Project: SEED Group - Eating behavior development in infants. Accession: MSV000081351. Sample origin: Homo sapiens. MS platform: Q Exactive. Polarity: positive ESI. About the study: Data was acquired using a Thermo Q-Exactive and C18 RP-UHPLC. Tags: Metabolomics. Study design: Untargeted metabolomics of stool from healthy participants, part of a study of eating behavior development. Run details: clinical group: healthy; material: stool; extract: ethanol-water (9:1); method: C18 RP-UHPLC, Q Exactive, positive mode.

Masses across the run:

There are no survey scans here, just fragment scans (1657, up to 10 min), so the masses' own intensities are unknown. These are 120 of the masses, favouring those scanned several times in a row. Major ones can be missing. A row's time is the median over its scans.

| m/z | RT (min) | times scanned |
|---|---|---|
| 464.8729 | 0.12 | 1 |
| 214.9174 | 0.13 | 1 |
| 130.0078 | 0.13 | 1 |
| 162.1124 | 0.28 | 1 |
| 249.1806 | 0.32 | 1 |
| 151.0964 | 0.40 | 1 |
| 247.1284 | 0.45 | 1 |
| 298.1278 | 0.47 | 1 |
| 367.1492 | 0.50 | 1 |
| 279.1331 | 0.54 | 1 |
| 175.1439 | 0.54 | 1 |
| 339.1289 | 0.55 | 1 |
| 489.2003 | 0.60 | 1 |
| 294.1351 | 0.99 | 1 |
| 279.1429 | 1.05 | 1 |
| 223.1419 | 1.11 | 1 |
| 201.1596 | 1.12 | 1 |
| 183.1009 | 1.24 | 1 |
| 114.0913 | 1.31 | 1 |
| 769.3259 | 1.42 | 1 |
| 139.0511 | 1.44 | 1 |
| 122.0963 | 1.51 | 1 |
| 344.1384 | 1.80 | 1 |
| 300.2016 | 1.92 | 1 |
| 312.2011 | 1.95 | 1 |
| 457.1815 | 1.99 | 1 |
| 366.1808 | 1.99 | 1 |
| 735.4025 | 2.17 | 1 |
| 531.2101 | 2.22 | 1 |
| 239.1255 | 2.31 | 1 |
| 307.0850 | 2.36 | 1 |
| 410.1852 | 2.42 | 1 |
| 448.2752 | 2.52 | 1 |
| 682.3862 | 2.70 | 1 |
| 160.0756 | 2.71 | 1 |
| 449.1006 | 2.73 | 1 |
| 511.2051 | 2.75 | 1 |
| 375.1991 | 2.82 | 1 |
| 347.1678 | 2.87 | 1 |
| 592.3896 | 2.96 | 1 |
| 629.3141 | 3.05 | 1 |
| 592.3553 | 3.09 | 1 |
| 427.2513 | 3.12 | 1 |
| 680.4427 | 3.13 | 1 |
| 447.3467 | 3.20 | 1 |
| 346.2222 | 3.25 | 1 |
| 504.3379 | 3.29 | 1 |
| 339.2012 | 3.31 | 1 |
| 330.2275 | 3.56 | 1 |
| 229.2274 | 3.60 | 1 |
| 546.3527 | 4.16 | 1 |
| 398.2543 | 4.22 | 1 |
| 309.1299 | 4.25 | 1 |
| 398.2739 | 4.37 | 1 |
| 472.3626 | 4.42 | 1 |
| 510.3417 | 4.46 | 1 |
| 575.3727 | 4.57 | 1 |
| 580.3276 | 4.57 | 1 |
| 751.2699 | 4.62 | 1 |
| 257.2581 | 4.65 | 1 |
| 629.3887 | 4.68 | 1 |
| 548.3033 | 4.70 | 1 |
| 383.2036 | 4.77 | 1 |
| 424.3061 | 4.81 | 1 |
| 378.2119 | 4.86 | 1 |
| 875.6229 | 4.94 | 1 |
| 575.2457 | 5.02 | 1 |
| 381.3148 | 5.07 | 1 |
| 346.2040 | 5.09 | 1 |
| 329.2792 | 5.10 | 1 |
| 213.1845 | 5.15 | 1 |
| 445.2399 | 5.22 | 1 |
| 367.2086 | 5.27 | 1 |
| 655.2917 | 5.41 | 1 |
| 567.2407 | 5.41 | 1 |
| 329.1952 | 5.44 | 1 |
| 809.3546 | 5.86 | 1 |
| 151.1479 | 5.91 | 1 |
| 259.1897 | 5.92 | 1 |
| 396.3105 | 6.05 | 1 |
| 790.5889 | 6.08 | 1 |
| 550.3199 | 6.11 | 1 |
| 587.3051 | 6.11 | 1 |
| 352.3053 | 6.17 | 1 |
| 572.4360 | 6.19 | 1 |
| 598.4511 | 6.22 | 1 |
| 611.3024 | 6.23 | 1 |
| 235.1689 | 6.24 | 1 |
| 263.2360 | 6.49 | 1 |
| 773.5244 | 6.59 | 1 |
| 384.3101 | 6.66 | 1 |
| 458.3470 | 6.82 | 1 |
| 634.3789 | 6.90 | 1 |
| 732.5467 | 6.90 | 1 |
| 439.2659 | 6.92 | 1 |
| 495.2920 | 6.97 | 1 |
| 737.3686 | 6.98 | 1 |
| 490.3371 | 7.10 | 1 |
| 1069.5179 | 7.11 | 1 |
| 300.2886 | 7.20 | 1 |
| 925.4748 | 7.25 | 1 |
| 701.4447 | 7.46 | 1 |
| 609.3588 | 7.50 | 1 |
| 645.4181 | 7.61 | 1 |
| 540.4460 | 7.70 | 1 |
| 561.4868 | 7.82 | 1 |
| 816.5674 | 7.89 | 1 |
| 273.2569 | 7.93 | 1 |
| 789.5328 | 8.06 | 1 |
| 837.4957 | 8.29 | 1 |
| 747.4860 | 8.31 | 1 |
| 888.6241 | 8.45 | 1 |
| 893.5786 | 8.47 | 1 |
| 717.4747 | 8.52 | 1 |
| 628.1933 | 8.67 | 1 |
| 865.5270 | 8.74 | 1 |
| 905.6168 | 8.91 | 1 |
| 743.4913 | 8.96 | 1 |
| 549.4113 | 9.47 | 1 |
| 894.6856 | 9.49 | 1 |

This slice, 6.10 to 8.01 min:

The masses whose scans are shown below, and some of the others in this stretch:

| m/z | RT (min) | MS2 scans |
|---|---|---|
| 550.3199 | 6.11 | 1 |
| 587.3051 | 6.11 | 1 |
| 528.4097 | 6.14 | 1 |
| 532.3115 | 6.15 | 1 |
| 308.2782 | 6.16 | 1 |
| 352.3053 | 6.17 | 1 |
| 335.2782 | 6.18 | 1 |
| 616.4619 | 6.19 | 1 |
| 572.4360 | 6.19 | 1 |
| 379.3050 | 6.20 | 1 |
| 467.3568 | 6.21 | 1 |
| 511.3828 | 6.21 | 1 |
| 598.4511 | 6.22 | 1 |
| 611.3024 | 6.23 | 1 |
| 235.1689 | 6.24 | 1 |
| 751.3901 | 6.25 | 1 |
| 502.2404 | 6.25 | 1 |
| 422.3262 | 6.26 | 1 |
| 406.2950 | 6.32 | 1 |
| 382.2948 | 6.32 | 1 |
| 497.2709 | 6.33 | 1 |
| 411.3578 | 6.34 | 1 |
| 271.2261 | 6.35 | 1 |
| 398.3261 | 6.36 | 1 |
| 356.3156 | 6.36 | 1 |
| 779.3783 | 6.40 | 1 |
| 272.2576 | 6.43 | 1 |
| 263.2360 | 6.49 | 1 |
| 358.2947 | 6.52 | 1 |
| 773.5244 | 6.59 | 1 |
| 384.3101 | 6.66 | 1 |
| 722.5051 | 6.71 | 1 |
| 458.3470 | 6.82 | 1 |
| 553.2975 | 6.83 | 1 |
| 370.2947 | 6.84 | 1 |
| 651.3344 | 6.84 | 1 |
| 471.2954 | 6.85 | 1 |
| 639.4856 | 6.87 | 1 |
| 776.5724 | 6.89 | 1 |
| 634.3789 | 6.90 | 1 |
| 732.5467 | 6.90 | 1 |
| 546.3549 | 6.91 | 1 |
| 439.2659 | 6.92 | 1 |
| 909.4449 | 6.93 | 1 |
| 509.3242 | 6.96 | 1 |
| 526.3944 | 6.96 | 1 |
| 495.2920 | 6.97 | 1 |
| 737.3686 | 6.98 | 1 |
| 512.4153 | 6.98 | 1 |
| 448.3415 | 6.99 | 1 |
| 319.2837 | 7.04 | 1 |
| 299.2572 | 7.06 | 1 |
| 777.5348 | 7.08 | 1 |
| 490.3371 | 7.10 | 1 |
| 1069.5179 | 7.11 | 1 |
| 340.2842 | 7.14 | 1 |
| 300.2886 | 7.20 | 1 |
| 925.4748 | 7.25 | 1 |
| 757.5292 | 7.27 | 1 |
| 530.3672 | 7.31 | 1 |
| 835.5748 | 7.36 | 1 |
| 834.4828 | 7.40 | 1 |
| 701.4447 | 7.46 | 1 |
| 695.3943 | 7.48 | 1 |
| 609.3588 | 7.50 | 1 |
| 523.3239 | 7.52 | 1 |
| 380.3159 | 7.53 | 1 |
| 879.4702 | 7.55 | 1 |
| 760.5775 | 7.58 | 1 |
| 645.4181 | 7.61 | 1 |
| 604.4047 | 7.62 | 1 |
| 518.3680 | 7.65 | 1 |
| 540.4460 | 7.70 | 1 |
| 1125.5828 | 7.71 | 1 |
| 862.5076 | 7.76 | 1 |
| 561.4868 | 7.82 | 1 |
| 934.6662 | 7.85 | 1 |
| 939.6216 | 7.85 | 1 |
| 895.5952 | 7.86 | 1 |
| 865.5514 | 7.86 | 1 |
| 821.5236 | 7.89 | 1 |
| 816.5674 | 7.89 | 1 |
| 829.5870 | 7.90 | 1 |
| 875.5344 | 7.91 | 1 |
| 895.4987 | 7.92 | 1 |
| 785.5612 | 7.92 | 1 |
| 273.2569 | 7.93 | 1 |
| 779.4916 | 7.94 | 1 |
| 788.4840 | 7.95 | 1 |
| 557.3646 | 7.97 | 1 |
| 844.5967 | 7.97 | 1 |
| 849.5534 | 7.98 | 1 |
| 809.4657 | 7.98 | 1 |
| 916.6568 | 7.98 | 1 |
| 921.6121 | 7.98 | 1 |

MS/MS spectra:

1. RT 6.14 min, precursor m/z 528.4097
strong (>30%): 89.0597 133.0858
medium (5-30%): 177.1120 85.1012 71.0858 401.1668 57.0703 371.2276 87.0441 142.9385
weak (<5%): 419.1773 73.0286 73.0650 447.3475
Tentatively CCCCCCCCCCOCCOCCOCCOCCOCCOCCOCCOCCO or a related isomer (C26H54O9, [M+NH4]+). Estimated probability 0.69.
Assigned peaks: 371.2276 C16H35O9+ | 177.1120 C8H17O4+ | 89.0597 C4H9O2+ | 87.0441 C4H7O2+ | 85.1012 C6H13+ | 73.0286 C3H5O2+ | 71.0858 C5H11+ | 57.0703 C4H9+

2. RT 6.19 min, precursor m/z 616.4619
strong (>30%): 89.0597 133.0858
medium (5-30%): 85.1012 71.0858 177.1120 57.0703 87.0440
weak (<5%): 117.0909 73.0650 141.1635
Likely formula C30H62O11 ([M+NH4]+, ion C30H66NO11+). Estimated probability 0.99. Likely class: Organooxygen compounds.
Assigned peaks: 177.1120 C8H17O4+ | 117.0909 C6H13O2+ | 89.0597 C4H9O2+ | 87.0440 C4H7O2+ | 85.1012 C6H13+ | 71.0858 C5H11+ | 57.0703 C4H9+
Chance of each structure for C30H62O11 [M+NH4]+: 0.46 CCCCCCCCCCOCCOCCOCCOCCOCCOCCOCCOCCOCCOCCO | 0.54 something else

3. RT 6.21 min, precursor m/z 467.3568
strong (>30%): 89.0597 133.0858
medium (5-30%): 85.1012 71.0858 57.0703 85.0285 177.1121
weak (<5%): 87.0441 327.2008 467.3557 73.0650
Likely formula C24H50O8 ([M+H]+, ion C24H51O8+). Estimated probability 0.97. Likely class: Organooxygen compounds.
Assigned peaks: 467.3557 C24H51O8+ precursor | 177.1121 C8H17O4+ | 89.0597 C4H9O2+ | 85.1012 C6H13+ | 85.0285 C4H5O2+ | 71.0858 C5H11+ | 57.0703 C4H9+
Chance of each structure for C24H50O8 [M+H]+: 0.47 CCCCCCCCCCOCCOCCOCCOCCOCCOCCOCCO | 0.53 something else

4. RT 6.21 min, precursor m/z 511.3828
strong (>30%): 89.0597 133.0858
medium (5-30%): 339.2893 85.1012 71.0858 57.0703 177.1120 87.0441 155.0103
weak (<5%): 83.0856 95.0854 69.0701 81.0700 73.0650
Comes out with scan 1, and together they fit one molecule, C26H54O9, as [M+NH4]+ there and [M+H]+ here. The ion is then C26H55O9+.
Assigned peaks: 177.1120 C8H17O4+ | 95.0854 C7H11+ | 89.0597 C4H9O2+ | 87.0441 C4H7O2+ | 85.1012 C6H13+ | 83.0856 C6H11+ | 81.0700 C6H9+ | 73.0650 C4H9O+ | 71.0858 C5H11+ | 69.0701 C5H9+ | 57.0703 C4H9+
Chance of each structure for C26H54O9 [M+H]+: 0.43 CCCCCCCCCCOCCOCCOCCOCCOCCOCCOCCOCCO | 0.57 something else

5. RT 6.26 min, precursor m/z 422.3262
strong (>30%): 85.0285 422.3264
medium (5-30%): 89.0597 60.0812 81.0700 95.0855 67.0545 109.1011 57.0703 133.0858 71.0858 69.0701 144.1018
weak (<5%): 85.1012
acylcarnitine; CAR 18:3; C25H43NO4; [M+H]+.
Assigned peaks: 422.3264 C25H44NO4+ precursor | 144.1018 C7H14NO2+ | 109.1011 C8H13+ | 95.0855 C7H11+ | 85.1012 C6H13+ | 85.0285 C4H5O2+ | 81.0700 C6H9+ | 71.0858 C5H11+ | 69.0701 C5H9+ | 67.0545 C5H7+ | 60.0812 C3H10N+ | 57.0703 C4H9+

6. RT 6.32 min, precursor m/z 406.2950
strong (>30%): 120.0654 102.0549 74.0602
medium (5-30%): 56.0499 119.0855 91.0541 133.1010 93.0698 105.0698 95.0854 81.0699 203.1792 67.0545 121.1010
Likely formula C24H39NO4 ([M+H]+, ion C24H40NO4+). Estimated probability 0.97. Likely class: Carboxylic acids and derivatives.
Assigned peaks: 203.1792 C15H23+ | 121.1010 C9H13+ | 120.0654 C4H10NO3+ | 119.0855 C9H11+ | 105.0698 C8H9+ | 102.0549 C4H8NO2+ | 95.0854 C7H11+ | 93.0698 C7H9+ | 91.0541 C7H7+ | 81.0699 C6H9+ | 74.0602 C3H8NO+ | 67.0545 C5H7+ | 56.0499 C3H6N+

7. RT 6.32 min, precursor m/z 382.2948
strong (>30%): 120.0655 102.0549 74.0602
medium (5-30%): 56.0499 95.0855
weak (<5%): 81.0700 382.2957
The ion is C22H40NO4+. Estimated probability 1.00.
Assigned peaks: 382.2957 C22H40NO4+ precursor | 120.0655 C4H10NO3+ | 102.0549 C4H8NO2+ | 95.0855 C7H11+ | 81.0700 C6H9+ | 74.0602 C3H8NO+ | 56.0499 C3H6N+

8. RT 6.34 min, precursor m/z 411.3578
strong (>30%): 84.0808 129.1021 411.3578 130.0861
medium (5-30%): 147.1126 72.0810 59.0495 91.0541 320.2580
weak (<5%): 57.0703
Likely formula C24H46N2O3 ([M+H]+, ion C24H47N2O3+). Estimated probability 0.97.
Assigned peaks: 411.3578 C24H47N2O3+ precursor | 147.1126 C6H15N2O2+ | 130.0861 C6H12NO2+ | 129.1021 C6H13N2O+ | 91.0541 C7H7+ | 84.0808 C5H10N+ | 72.0810 C4H10N+ | 59.0495 C3H7O+ | 57.0703 C4H9+

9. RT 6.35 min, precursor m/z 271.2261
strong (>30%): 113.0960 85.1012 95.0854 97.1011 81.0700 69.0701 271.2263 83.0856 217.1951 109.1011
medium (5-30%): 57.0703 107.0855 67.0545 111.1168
Likely formula C16H30O3 ([M+H]+, ion C16H31O3+). Estimated probability 0.88.
Assigned peaks: 271.2263 C16H31O3+ precursor | 217.1951 C16H25+ | 113.0960 C7H13O+ | 111.1168 C8H15+ | 109.1011 C8H13+ | 107.0855 C8H11+ | 97.1011 C7H13+ | 95.0854 C7H11+ | 85.1012 C6H13+ | 83.0856 C6H11+ | 81.0700 C6H9+ | 69.0701 C5H9+ | 67.0545 C5H7+ | 57.0703 C4H9+

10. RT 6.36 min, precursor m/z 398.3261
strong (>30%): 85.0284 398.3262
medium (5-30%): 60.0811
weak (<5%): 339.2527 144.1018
The ion is C23H44NO4+. Estimated probability 1.00. Likely class: Fatty Acyls.
Assigned peaks: 398.3262 C23H44NO4+ precursor | 85.0284 C4H5O2+ | 60.0811 C3H10N+

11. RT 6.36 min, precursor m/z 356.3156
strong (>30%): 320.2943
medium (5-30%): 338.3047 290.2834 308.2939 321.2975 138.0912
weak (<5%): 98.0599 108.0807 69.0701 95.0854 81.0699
Tentatively the lipid Cer 21:1;O2 (C21H41NO3, [M+H]+). Estimated probability 0.56.
Assigned peaks: 338.3047 C21H40NO2+ | 320.2943 C21H38NO+ | 308.2939 C20H38NO+ | 290.2834 C20H36N+ | 138.0912 C8H12NO+ | 98.0599 C5H8NO+

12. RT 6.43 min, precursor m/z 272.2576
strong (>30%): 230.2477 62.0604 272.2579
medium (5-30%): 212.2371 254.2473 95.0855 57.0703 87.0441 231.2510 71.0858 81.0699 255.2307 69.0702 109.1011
NAE 14:0, C16H33NO2, [M+H]+; N-acylethanolamine by its class-specific fragments.
Assigned peaks: 272.2579 C16H34NO2+ precursor | 255.2307 C16H31O2+ | 254.2473 C16H32NO+ | 230.2477 C14H32NO+ | 212.2371 C14H30N+ | 109.1011 C8H13+ | 95.0855 C7H11+ | 87.0441 C4H7O2+ | 81.0699 C6H9+ | 71.0858 C5H11+ | 69.0702 C5H9+ | 62.0604 C2H8NO+ | 57.0703 C4H9+

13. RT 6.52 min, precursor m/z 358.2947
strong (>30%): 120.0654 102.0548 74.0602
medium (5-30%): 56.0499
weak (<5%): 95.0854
Level 2: Thr-C16:0 | C20H39NO4 | [M+H]+ | CCCCCCCCCCCCCCCC(=O)NC(C(=O)O)C(C)O The isomer CCCCCCCCCCCCCCCC(=O)NC(CCO)C(=O)O fits about as well.
Assigned peaks: 120.0654 C4H10NO3+ | 102.0548 C4H8NO2+ | 95.0854 C7H11+ | 74.0602 C3H8NO+ | 56.0499 C3H6N+

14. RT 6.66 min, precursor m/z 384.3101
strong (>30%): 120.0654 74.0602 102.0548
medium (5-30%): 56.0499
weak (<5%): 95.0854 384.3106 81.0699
C22H41NO4, seen as [M+H]+: FA 18:1 amide of threonine. Alternative with the same formula: FA 18:1 amide of homoserine. Compound class: N-acyl amide.
Assigned peaks: 384.3106 C22H42NO4+ precursor | 120.0654 C4H10NO3+ | 102.0548 C4H8NO2+ | 95.0854 C7H11+ | 81.0699 C6H9+ | 74.0602 C3H8NO+ | 56.0499 C3H6N+

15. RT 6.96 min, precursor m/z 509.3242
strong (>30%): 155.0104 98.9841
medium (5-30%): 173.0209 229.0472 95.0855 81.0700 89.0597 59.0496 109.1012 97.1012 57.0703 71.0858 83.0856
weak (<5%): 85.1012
Tentatively the lipid LPG O-19:2 (C25H49O8P, [M+H]+). Estimated probability 0.56.
Assigned peaks: 229.0472 C6H14O7P+ | 173.0209 C3H10O6P+ | 155.0104 C3H8O5P+ | 109.1012 C8H13+ | 98.9841 H4O4P+ | 97.1012 C7H13+ | 95.0855 C7H11+ | 89.0597 C4H9O2+ | 85.1012 C6H13+ | 83.0856 C6H11+ | 81.0700 C6H9+ | 71.0858 C5H11+ | 59.0496 C3H7O+ | 57.0703 C4H9+

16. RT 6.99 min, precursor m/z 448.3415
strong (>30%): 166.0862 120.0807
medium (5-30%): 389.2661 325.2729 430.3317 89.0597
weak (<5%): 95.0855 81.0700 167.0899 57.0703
The ion is C27H46NO4+. Estimated probability 1.00.
Assigned peaks: 430.3317 C27H44NO3+ | 325.2729 C20H37O3+ | 166.0862 C9H12NO2+ | 120.0807 C8H10N+ | 95.0855 C7H11+

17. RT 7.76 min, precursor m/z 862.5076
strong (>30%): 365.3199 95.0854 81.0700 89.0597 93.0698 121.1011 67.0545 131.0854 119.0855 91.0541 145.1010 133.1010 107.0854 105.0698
Small ions: 145.1010 C11H13+, 131.0854 C10H11+, 121.1011 C9H13+, 119.0855 C9H11+, 107.0854 C8H11+, 105.0698 C8H9+, 95.0854 C7H11+, 93.0698 C7H9+, 91.0541 C7H7+, 89.0597 C4H9O2+, 81.0700 C6H9+, 67.0545 C5H7+.

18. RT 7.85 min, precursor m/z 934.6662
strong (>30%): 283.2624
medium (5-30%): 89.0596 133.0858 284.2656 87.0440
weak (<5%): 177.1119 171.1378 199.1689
Likely CCCCCCCCCCCCCCCC(=O)OCCOCCOCCOCCOCCOCCOCCOCCOCCOCCOCCOCCOCCOCCOCCO or a close isomer (C46H92O17, [M+NH4]+). Estimated probability 0.71. Likely class: Fatty Acyls.
Assigned peaks: 283.2624 C18H35O2+ | 89.0596 C4H9O2+ | 87.0440 C4H7O2+

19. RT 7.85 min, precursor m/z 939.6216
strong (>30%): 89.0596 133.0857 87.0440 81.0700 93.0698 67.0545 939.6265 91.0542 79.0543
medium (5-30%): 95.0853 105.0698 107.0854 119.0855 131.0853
Appears at about the same time as scan 18, and the two masses fit one molecule, C46H92O17, as [M+NH4]+ there and [M+Na]+ here. Tentatively CCCCCCCCCCCCCCCC(=O)OCCOCCOCCOCCOCCOCCOCCOCCOCCOCCOCCOCCOCCOCCOCCO or a related isomer (C46H92O17, [M+Na]+). Estimated probability 0.66. Likely class: Fatty Acyls. This ion alone may not settle the call.
Assigned peaks: 939.6265 C46H92NaO17+ precursor | 131.0853 C10H11+ | 119.0855 C9H11+ | 107.0854 C8H11+ | 105.0698 C8H9+ | 95.0853 C7H11+ | 93.0698 C7H9+ | 91.0542 C7H7+ | 89.0596 C4H9O2+ | 87.0440 C4H7O2+ | 81.0700 C6H9+ | 79.0543 C6H7+ | 67.0545 C5H7+

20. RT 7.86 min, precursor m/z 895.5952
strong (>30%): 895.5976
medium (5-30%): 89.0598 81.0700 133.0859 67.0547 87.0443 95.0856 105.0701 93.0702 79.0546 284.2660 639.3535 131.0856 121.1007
Tentatively CCCCCCCCCCCCCCCC(=O)OCCOCCOCCOCCOCCOCCOCCOCCOCCOCCOCCOCCOCCOCCO or a related isomer (C44H88O16, [M+Na]+). This ion alone may not settle the call. Estimated probability 0.57.
Assigned peaks: 895.5976 C44H88NaO16+ precursor | 639.3535 C28H56NaO14+ | 131.0856 C10H11+ | 121.1007 C9H13+ | 105.0701 C8H9+ | 95.0856 C7H11+ | 93.0702 C7H9+ | 89.0598 C4H9O2+ | 87.0443 C4H7O2+ | 81.0700 C6H9+ | 79.0546 C6H7+ | 67.0547 C5H7+

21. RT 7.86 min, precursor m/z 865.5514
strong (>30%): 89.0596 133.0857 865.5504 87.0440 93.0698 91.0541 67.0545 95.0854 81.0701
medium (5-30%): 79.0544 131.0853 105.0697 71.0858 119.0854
Likely formula C42H82O16 ([M+Na]+, ion C42H82NaO16+). This ion alone may not settle the call. Estimated probability 0.80.
Assigned peaks: 865.5504 C42H82NaO16+ precursor | 131.0853 C10H11+ | 119.0854 C9H11+ | 105.0697 C8H9+ | 95.0854 C7H11+ | 93.0698 C7H9+ | 91.0541 C7H7+ | 89.0596 C4H9O2+ | 87.0440 C4H7O2+ | 81.0701 C6H9+ | 79.0544 C6H7+ | 71.0858 C5H11+ | 67.0545 C5H7+

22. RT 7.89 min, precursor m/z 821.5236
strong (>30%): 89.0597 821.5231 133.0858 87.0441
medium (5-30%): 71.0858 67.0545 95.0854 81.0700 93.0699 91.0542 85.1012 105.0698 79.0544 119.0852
Likely formula C40H78O15 ([M+Na]+, ion C40H78NaO15+). This ion alone may not settle the call. Estimated probability 0.86.
Assigned peaks: 821.5231 C40H78NaO15+ precursor | 119.0852 C9H11+ | 105.0698 C8H9+ | 95.0854 C7H11+ | 93.0699 C7H9+ | 91.0542 C7H7+ | 89.0597 C4H9O2+ | 87.0441 C4H7O2+ | 85.1012 C6H13+ | 81.0700 C6H9+ | 79.0544 C6H7+ | 71.0858 C5H11+ | 67.0545 C5H7+

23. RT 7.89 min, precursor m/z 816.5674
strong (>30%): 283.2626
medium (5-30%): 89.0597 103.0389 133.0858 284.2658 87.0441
Elutes with scan 22, and the two masses fit one molecule, C40H78O15, as [M+Na]+ there and [M+NH4]+ here. Tentatively CCCCCCCCCCCCCCCC(=O)OCCOCCOCCOCCOCCOCCOCCOCCOCCOCCOCCOCC(=O)O or a related isomer (C40H78O15, [M+NH4]+). Estimated probability 0.64. Likely class: Carboxylic acids and derivatives.
Assigned peaks: 283.2626 C18H35O2+ | 103.0389 C4H7O3+ | 89.0597 C4H9O2+ | 87.0441 C4H7O2+

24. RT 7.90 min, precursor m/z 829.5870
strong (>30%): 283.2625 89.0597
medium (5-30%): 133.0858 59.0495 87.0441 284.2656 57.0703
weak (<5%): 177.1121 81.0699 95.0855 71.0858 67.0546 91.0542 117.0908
Ion formula probably C42H85O15+. Estimated probability 0.70.
Assigned peaks: 283.2625 C18H35O2+ | 177.1121 C8H17O4+ | 95.0855 C7H11+ | 89.0597 C4H9O2+ | 87.0441 C4H7O2+ | 81.0699 C6H9+ | 71.0858 C5H11+ | 59.0495 C3H7O+ | 57.0703 C4H9+
Chance of each structure for C42H84O15 [M+H]+: 0.22 CCCCCCCCCCCCCCCC(=O)OCCOCCOCCOCCOCCOCCOCCOCCOCCOCCOCCOCCOCCO | 0.78 something else

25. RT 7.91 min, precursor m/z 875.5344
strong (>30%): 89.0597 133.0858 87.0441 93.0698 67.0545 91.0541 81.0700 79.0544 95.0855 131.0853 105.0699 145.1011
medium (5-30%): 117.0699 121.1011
Small ions: 145.1011 C11H13+, 131.0853 C10H11+, 121.1011 C9H13+, 117.0699 C9H9+, 105.0699 C8H9+, 95.0855 C7H11+, 93.0698 C7H9+, 91.0541 C7H7+, 89.0597 C4H9O2+, 87.0441 C4H7O2+, 81.0700 C6H9+, 79.0544 C6H7+, 67.0545 C5H7+.

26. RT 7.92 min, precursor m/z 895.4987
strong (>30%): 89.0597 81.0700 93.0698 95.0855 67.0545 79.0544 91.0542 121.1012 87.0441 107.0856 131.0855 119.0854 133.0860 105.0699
Small ions: 131.0855 C10H11+, 121.1012 C9H13+, 119.0854 C9H11+, 107.0856 C8H11+, 105.0699 C8H9+, 95.0855 C7H11+, 93.0698 C7H9+, 91.0542 C7H7+, 89.0597 C4H9O2+, 87.0441 C4H7O2+, 81.0700 C6H9+, 79.0544 C6H7+, 67.0545 C5H7+.

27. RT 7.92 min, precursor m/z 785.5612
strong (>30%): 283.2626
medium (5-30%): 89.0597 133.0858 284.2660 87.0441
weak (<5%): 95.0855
Likely CCCCCCCCCCCCCCCC(=O)OCCOCCOCCOCCOCCOCCOCCOCCOCCOCCOCCOCCO or a close isomer (C40H80O14, [M+H]+). Estimated probability 0.72.
Assigned peaks: 283.2626 C18H35O2+ | 89.0597 C4H9O2+ | 87.0441 C4H7O2+

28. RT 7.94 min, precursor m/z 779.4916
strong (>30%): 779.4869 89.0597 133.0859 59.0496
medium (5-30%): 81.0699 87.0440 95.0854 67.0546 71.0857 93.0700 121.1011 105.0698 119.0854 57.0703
Small ions: 121.1011 C9H13+, 119.0854 C9H11+, 105.0698 C8H9+, 95.0854 C7H11+, 93.0700 C7H9+, 89.0597 C4H9O2+, 87.0440 C4H7O2+, 81.0699 C6H9+, 71.0857 C5H11+, 67.0546 C5H7+, 59.0496 C3H7O+, 57.0703 C4H9+.

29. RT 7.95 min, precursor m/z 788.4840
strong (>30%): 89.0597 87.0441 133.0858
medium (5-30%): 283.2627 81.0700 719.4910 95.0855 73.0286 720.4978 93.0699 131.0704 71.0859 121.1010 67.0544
Small ions: 131.0704 C6H11O3+, 121.1010 C9H13+, 95.0855 C7H11+, 93.0699 C7H9+, 89.0597 C4H9O2+, 87.0441 C4H7O2+, 81.0700 C6H9+, 73.0286 C3H5O2+, 71.0859 C5H11+, 67.0544 C5H7+.

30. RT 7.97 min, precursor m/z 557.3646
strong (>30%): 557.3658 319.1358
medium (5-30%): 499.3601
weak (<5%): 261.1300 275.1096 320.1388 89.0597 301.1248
Likely CCCCCCCCCCCCCCCC(=O)OCCOCCOCCOCCOCCOCC(=O)O or a close isomer (C28H54O9, [M+Na]+). Estimated probability 0.73.
Assigned peaks: 557.3658 C28H54NaO9+ precursor | 319.1358 C12H24NaO8+ | 275.1096 C10H20NaO7+ | 261.1300 C10H22NaO6+

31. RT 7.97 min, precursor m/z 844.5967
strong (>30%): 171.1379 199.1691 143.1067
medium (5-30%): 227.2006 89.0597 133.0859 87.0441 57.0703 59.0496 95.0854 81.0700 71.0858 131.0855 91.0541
Tentatively CCCCCCCCCC(=O)OCCOCCOCCOCCOCCOCCOCCOCCOCCOCCOCCOCCOC(=O)CCCCCCC or a related isomer (C42H82O15, [M+NH4]+). Estimated probability 0.52.
Assigned peaks: 227.2006 C14H27O2+ | 199.1691 C12H23O2+ | 171.1379 C10H19O2+ | 143.1067 C8H15O2+ | 131.0855 C10H11+ | 95.0854 C7H11+ | 91.0541 C7H7+ | 89.0597 C4H9O2+ | 87.0441 C4H7O2+ | 81.0700 C6H9+ | 71.0858 C5H11+ | 59.0496 C3H7O+ | 57.0703 C4H9+
Chance of each structure for C42H82O15 [M+NH4]+: 0.31 CCCCCCCCCC(=O)OCCOCCOCCOCCOCCOCCOCCOCCOCCOCCOCCOCCOC(=O)CCCCCCC | 0.15 CCCCCCCCCC(=O)OCCOCCOCCOCCOCCOCCOCCOCCOCCOCCOCCOCCOC(=O)C(CC)CCCC | 0.06 CCCCCCCCCCCC(=O)OCCOCCOCCOCCOCCOCCOCCOCCOCCOCCOCCOCCOC(=O)CCCCC | 0.48 something else

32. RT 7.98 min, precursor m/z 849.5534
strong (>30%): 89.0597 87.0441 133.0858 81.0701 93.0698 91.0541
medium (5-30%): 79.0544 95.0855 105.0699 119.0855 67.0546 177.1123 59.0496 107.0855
Elutes with scan 31, and together they fit one molecule, C42H82O15, as [M+NH4]+ there and [M+Na]+ here. Tentatively CCCCCCCCCC(=O)OCCOCCOCCOCCOCCOCCOCCOCCOCCOCCOCCOCCOC(=O)CCCCCCC or a related isomer (C42H82O15, [M+Na]+). This ion alone may not settle the call. Estimated probability 0.52.
Assigned peaks: 177.1123 C8H17O4+ | 119.0855 C9H11+ | 107.0855 C8H11+ | 105.0699 C8H9+ | 95.0855 C7H11+ | 93.0698 C7H9+ | 91.0541 C7H7+ | 89.0597 C4H9O2+ | 87.0441 C4H7O2+ | 81.0701 C6H9+ | 79.0544 C6H7+ | 67.0546 C5H7+ | 59.0496 C3H7O+

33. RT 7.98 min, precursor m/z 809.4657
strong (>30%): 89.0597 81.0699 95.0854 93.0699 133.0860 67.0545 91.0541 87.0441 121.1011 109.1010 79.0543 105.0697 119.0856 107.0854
Small ions: 121.1011 C9H13+, 119.0856 C9H11+, 109.1010 C8H13+, 107.0854 C8H11+, 105.0697 C8H9+, 95.0854 C7H11+, 93.0699 C7H9+, 91.0541 C7H7+, 89.0597 C4H9O2+, 87.0441 C4H7O2+, 81.0699 C6H9+, 79.0543 C6H7+, 67.0545 C5H7+.

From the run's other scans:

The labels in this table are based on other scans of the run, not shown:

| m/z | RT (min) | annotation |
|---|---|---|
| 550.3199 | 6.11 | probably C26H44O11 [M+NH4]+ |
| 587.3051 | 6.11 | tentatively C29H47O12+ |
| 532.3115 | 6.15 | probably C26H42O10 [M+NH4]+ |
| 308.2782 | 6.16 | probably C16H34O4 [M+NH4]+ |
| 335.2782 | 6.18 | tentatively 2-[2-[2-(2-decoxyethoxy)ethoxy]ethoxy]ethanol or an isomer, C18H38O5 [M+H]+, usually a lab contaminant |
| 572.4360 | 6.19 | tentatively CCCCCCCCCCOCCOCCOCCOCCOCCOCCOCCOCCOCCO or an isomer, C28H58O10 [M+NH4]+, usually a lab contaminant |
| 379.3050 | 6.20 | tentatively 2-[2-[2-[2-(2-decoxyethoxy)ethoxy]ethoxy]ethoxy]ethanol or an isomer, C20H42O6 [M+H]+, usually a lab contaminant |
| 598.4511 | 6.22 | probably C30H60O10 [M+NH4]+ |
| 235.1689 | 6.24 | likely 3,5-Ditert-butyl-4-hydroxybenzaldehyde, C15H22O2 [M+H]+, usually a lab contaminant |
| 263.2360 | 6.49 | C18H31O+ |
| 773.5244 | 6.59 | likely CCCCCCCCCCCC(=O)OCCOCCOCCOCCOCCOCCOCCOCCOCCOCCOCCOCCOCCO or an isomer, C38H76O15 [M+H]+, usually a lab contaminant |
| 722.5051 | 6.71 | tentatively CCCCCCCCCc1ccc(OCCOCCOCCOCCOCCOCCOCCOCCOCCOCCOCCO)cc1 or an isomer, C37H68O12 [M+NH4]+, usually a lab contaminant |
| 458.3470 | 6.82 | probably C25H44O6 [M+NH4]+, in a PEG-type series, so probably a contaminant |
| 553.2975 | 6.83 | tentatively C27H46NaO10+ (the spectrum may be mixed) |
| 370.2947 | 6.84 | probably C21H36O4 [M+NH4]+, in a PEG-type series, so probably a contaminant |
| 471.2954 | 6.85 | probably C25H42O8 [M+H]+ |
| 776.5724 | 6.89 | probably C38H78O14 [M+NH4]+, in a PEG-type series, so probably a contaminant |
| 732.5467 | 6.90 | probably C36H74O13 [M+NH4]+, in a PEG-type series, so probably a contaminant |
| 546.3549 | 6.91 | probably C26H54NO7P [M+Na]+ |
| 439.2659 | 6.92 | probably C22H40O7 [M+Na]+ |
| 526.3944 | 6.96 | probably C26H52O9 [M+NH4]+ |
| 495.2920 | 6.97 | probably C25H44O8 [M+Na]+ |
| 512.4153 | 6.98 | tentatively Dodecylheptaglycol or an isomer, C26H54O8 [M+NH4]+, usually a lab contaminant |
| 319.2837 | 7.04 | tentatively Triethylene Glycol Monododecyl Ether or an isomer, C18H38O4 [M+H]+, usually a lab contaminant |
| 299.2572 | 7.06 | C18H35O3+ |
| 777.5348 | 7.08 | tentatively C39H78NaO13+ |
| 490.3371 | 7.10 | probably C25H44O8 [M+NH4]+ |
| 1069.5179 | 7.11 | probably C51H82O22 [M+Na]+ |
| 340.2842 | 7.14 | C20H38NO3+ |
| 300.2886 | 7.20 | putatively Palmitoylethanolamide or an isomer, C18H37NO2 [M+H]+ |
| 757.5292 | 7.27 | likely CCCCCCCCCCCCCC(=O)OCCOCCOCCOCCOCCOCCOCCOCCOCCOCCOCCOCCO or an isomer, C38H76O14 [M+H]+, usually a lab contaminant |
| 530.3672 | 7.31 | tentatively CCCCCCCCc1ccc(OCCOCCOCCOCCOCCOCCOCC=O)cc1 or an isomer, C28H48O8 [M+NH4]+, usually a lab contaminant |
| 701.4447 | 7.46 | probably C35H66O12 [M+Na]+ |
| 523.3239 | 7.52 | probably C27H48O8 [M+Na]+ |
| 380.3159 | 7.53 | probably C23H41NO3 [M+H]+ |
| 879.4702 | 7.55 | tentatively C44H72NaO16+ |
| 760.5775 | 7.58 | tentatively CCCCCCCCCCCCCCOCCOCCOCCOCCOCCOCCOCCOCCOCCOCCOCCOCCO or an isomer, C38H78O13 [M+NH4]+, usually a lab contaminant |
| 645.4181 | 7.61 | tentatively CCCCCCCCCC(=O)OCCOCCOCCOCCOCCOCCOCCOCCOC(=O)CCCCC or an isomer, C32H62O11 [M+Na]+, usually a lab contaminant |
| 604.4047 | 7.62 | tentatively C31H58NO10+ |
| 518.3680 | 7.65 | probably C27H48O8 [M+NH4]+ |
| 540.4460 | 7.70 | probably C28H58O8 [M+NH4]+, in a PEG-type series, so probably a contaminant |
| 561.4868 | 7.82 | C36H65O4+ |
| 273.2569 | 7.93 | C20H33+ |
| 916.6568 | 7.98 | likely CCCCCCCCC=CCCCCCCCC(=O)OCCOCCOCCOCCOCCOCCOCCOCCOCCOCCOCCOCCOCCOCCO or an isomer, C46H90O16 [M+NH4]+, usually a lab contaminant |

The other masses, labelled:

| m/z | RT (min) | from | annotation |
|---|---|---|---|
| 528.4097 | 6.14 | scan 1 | tentatively CCCCCCCCCCOCCOCCOCCOCCOCCOCCOCCOCCO or an isomer, C26H54O9 [M+NH4]+, usually a lab contaminant |
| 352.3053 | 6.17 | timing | probably [M+NH4]+ of the molecule that gives 335.2782 (C18H38O5), usually a lab contaminant |
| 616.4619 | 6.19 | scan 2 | probably C30H62O11 [M+NH4]+, in a PEG-type series, so probably a contaminant |
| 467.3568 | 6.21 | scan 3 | probably C24H50O8 [M+H]+, in a PEG-type series, so probably a contaminant |
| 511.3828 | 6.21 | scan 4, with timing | probably [M+H]+ of the molecule that gives 528.4097 (tentatively CCCCCCCCCCOCCOCCOCCOCCOCCOCCOCCOCCO or an isomer), usually a lab contaminant |
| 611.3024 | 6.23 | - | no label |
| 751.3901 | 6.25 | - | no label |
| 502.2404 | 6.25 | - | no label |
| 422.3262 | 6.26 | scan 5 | CAR 18:3, C25H43NO4 [M+H]+ |
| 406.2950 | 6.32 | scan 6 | probably C24H39NO4 [M+H]+ |
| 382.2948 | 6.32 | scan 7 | C22H40NO4+ |
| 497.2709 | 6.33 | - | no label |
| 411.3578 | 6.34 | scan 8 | probably C24H46N2O3 [M+H]+ |
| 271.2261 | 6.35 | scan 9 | probably C16H30O3 [M+H]+ |
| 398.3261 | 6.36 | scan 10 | C23H44NO4+ |
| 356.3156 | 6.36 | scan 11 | tentatively Cer 21:1;O2, C21H41NO3 [M+H]+ |
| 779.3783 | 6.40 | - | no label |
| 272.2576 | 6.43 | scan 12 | NAE 14:0, C16H33NO2 [M+H]+ |
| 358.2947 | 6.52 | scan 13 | putatively Thr-C16:0 or an isomer, C20H39NO4 [M+H]+ |
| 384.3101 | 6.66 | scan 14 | putatively FA 18:1 amide of threonine or an isomer, C22H41NO4 [M+H]+ |
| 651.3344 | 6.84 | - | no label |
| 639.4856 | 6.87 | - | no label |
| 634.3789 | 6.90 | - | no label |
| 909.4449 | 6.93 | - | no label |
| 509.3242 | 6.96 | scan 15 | tentatively LPG O-19:2, C25H49O8P [M+H]+ |
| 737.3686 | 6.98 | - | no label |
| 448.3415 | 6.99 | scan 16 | C27H46NO4+ |
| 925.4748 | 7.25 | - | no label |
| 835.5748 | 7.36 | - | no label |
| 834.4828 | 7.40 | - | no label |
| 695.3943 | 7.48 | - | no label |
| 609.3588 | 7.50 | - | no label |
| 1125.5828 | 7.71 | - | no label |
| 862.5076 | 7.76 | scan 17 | no label |
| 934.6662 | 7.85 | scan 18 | likely CCCCCCCCCCCCCCCC(=O)OCCOCCOCCOCCOCCOCCOCCOCCOCCOCCOCCOCCOCCOCCOCCO or an isomer, C46H92O17 [M+NH4]+, usually a lab contaminant |
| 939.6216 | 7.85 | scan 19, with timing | probably [M+Na]+ of the molecule that gives 934.6662 (C46H92O17), usually a lab contaminant |
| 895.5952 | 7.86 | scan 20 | tentatively CCCCCCCCCCCCCCCC(=O)OCCOCCOCCOCCOCCOCCOCCOCCOCCOCCOCCOCCOCCOCCO or an isomer, C44H88O16 [M+Na]+, usually a lab contaminant |
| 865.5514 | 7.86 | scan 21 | probably C42H82O16 [M+Na]+ |
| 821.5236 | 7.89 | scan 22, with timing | probably [M+Na]+ of the molecule that gives 816.5674 (C40H78O15), usually a lab contaminant |
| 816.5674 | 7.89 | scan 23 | tentatively CCCCCCCCCCCCCCCC(=O)OCCOCCOCCOCCOCCOCCOCCOCCOCCOCCOCCOCC(=O)O or an isomer, C40H78O15 [M+NH4]+, usually a lab contaminant |
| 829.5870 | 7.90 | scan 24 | tentatively C42H85O15+ |
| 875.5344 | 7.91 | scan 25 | no label |
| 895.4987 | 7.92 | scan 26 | no label |
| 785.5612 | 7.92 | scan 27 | likely CCCCCCCCCCCCCCCC(=O)OCCOCCOCCOCCOCCOCCOCCOCCOCCOCCOCCOCCO or an isomer, C40H80O14 [M+H]+, usually a lab contaminant |
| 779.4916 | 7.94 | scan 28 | no label |
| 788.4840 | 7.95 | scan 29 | no label |
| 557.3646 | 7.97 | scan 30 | likely CCCCCCCCCCCCCCCC(=O)OCCOCCOCCOCCOCCOCC(=O)O or an isomer, C28H54O9 [M+Na]+, usually a lab contaminant |
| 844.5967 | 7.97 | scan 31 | tentatively CCCCCCCCCC(=O)OCCOCCOCCOCCOCCOCCOCCOCCOCCOCCOCCOCCOC(=O)CCCCCCC or an isomer, C42H82O15 [M+NH4]+, usually a lab contaminant |
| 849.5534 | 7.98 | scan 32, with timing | probably [M+Na]+ of the molecule that gives 844.5967 (C42H82O15), usually a lab contaminant |
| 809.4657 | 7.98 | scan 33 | no label |
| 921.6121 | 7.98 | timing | probably [M+Na]+ of the molecule that gives 916.6568 (C46H90O16), usually a lab contaminant |

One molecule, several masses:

- At 6.14 min, 2 masses probably come from one molecule, tentatively CCCCCCCCCCOCCOCCOCCOCCOCCOCCOCCOCCO or an isomer (C26H54O9), usually a lab contaminant: 528.4097 [M+NH4]+ and 511.3828 [M+H]+.
- At 6.18 min, 2 masses probably come from one molecule, tentatively 2-[2-[2-(2-decoxyethoxy)ethoxy]ethoxy]ethanol or an isomer (C18H38O5), usually a lab contaminant: 335.2782 [M+H]+ and 352.3053 [M+NH4]+.
- At 7.85 min, 2 masses probably come from one molecule, likely CCCCCCCCCCCCCCCC(=O)OCCOCCOCCOCCOCCOCCOCCOCCOCCOCCOCCOCCOCCOCCOCCO or an isomer (C46H92O17), usually a lab contaminant: 934.6662 [M+NH4]+ and 939.6216 [M+Na]+.
- At 7.89 min, 2 masses probably come from one molecule, tentatively CCCCCCCCCCCCCCCC(=O)OCCOCCOCCOCCOCCOCCOCCOCCOCCOCCOCCOCC(=O)O or an isomer (C40H78O15), usually a lab contaminant: 816.5674 [M+NH4]+ and 821.5236 [M+Na]+.
- At 7.97 min, 2 masses probably come from one molecule, tentatively CCCCCCCCCC(=O)OCCOCCOCCOCCOCCOCCOCCOCCOCCOCCOCCOCCOC(=O)CCCCCCC or an isomer (C42H82O15), usually a lab contaminant: 844.5967 [M+NH4]+ and 849.5534 [M+Na]+.
- At 7.98 min, 2 masses probably come from one molecule, likely CCCCCCCCC=CCCCCCCCC(=O)OCCOCCOCCOCCOCCOCCOCCOCCOCCOCCOCCOCCOCCOCCO or an isomer (C46H90O16), usually a lab contaminant: 916.6568 [M+NH4]+ and 921.6121 [M+Na]+.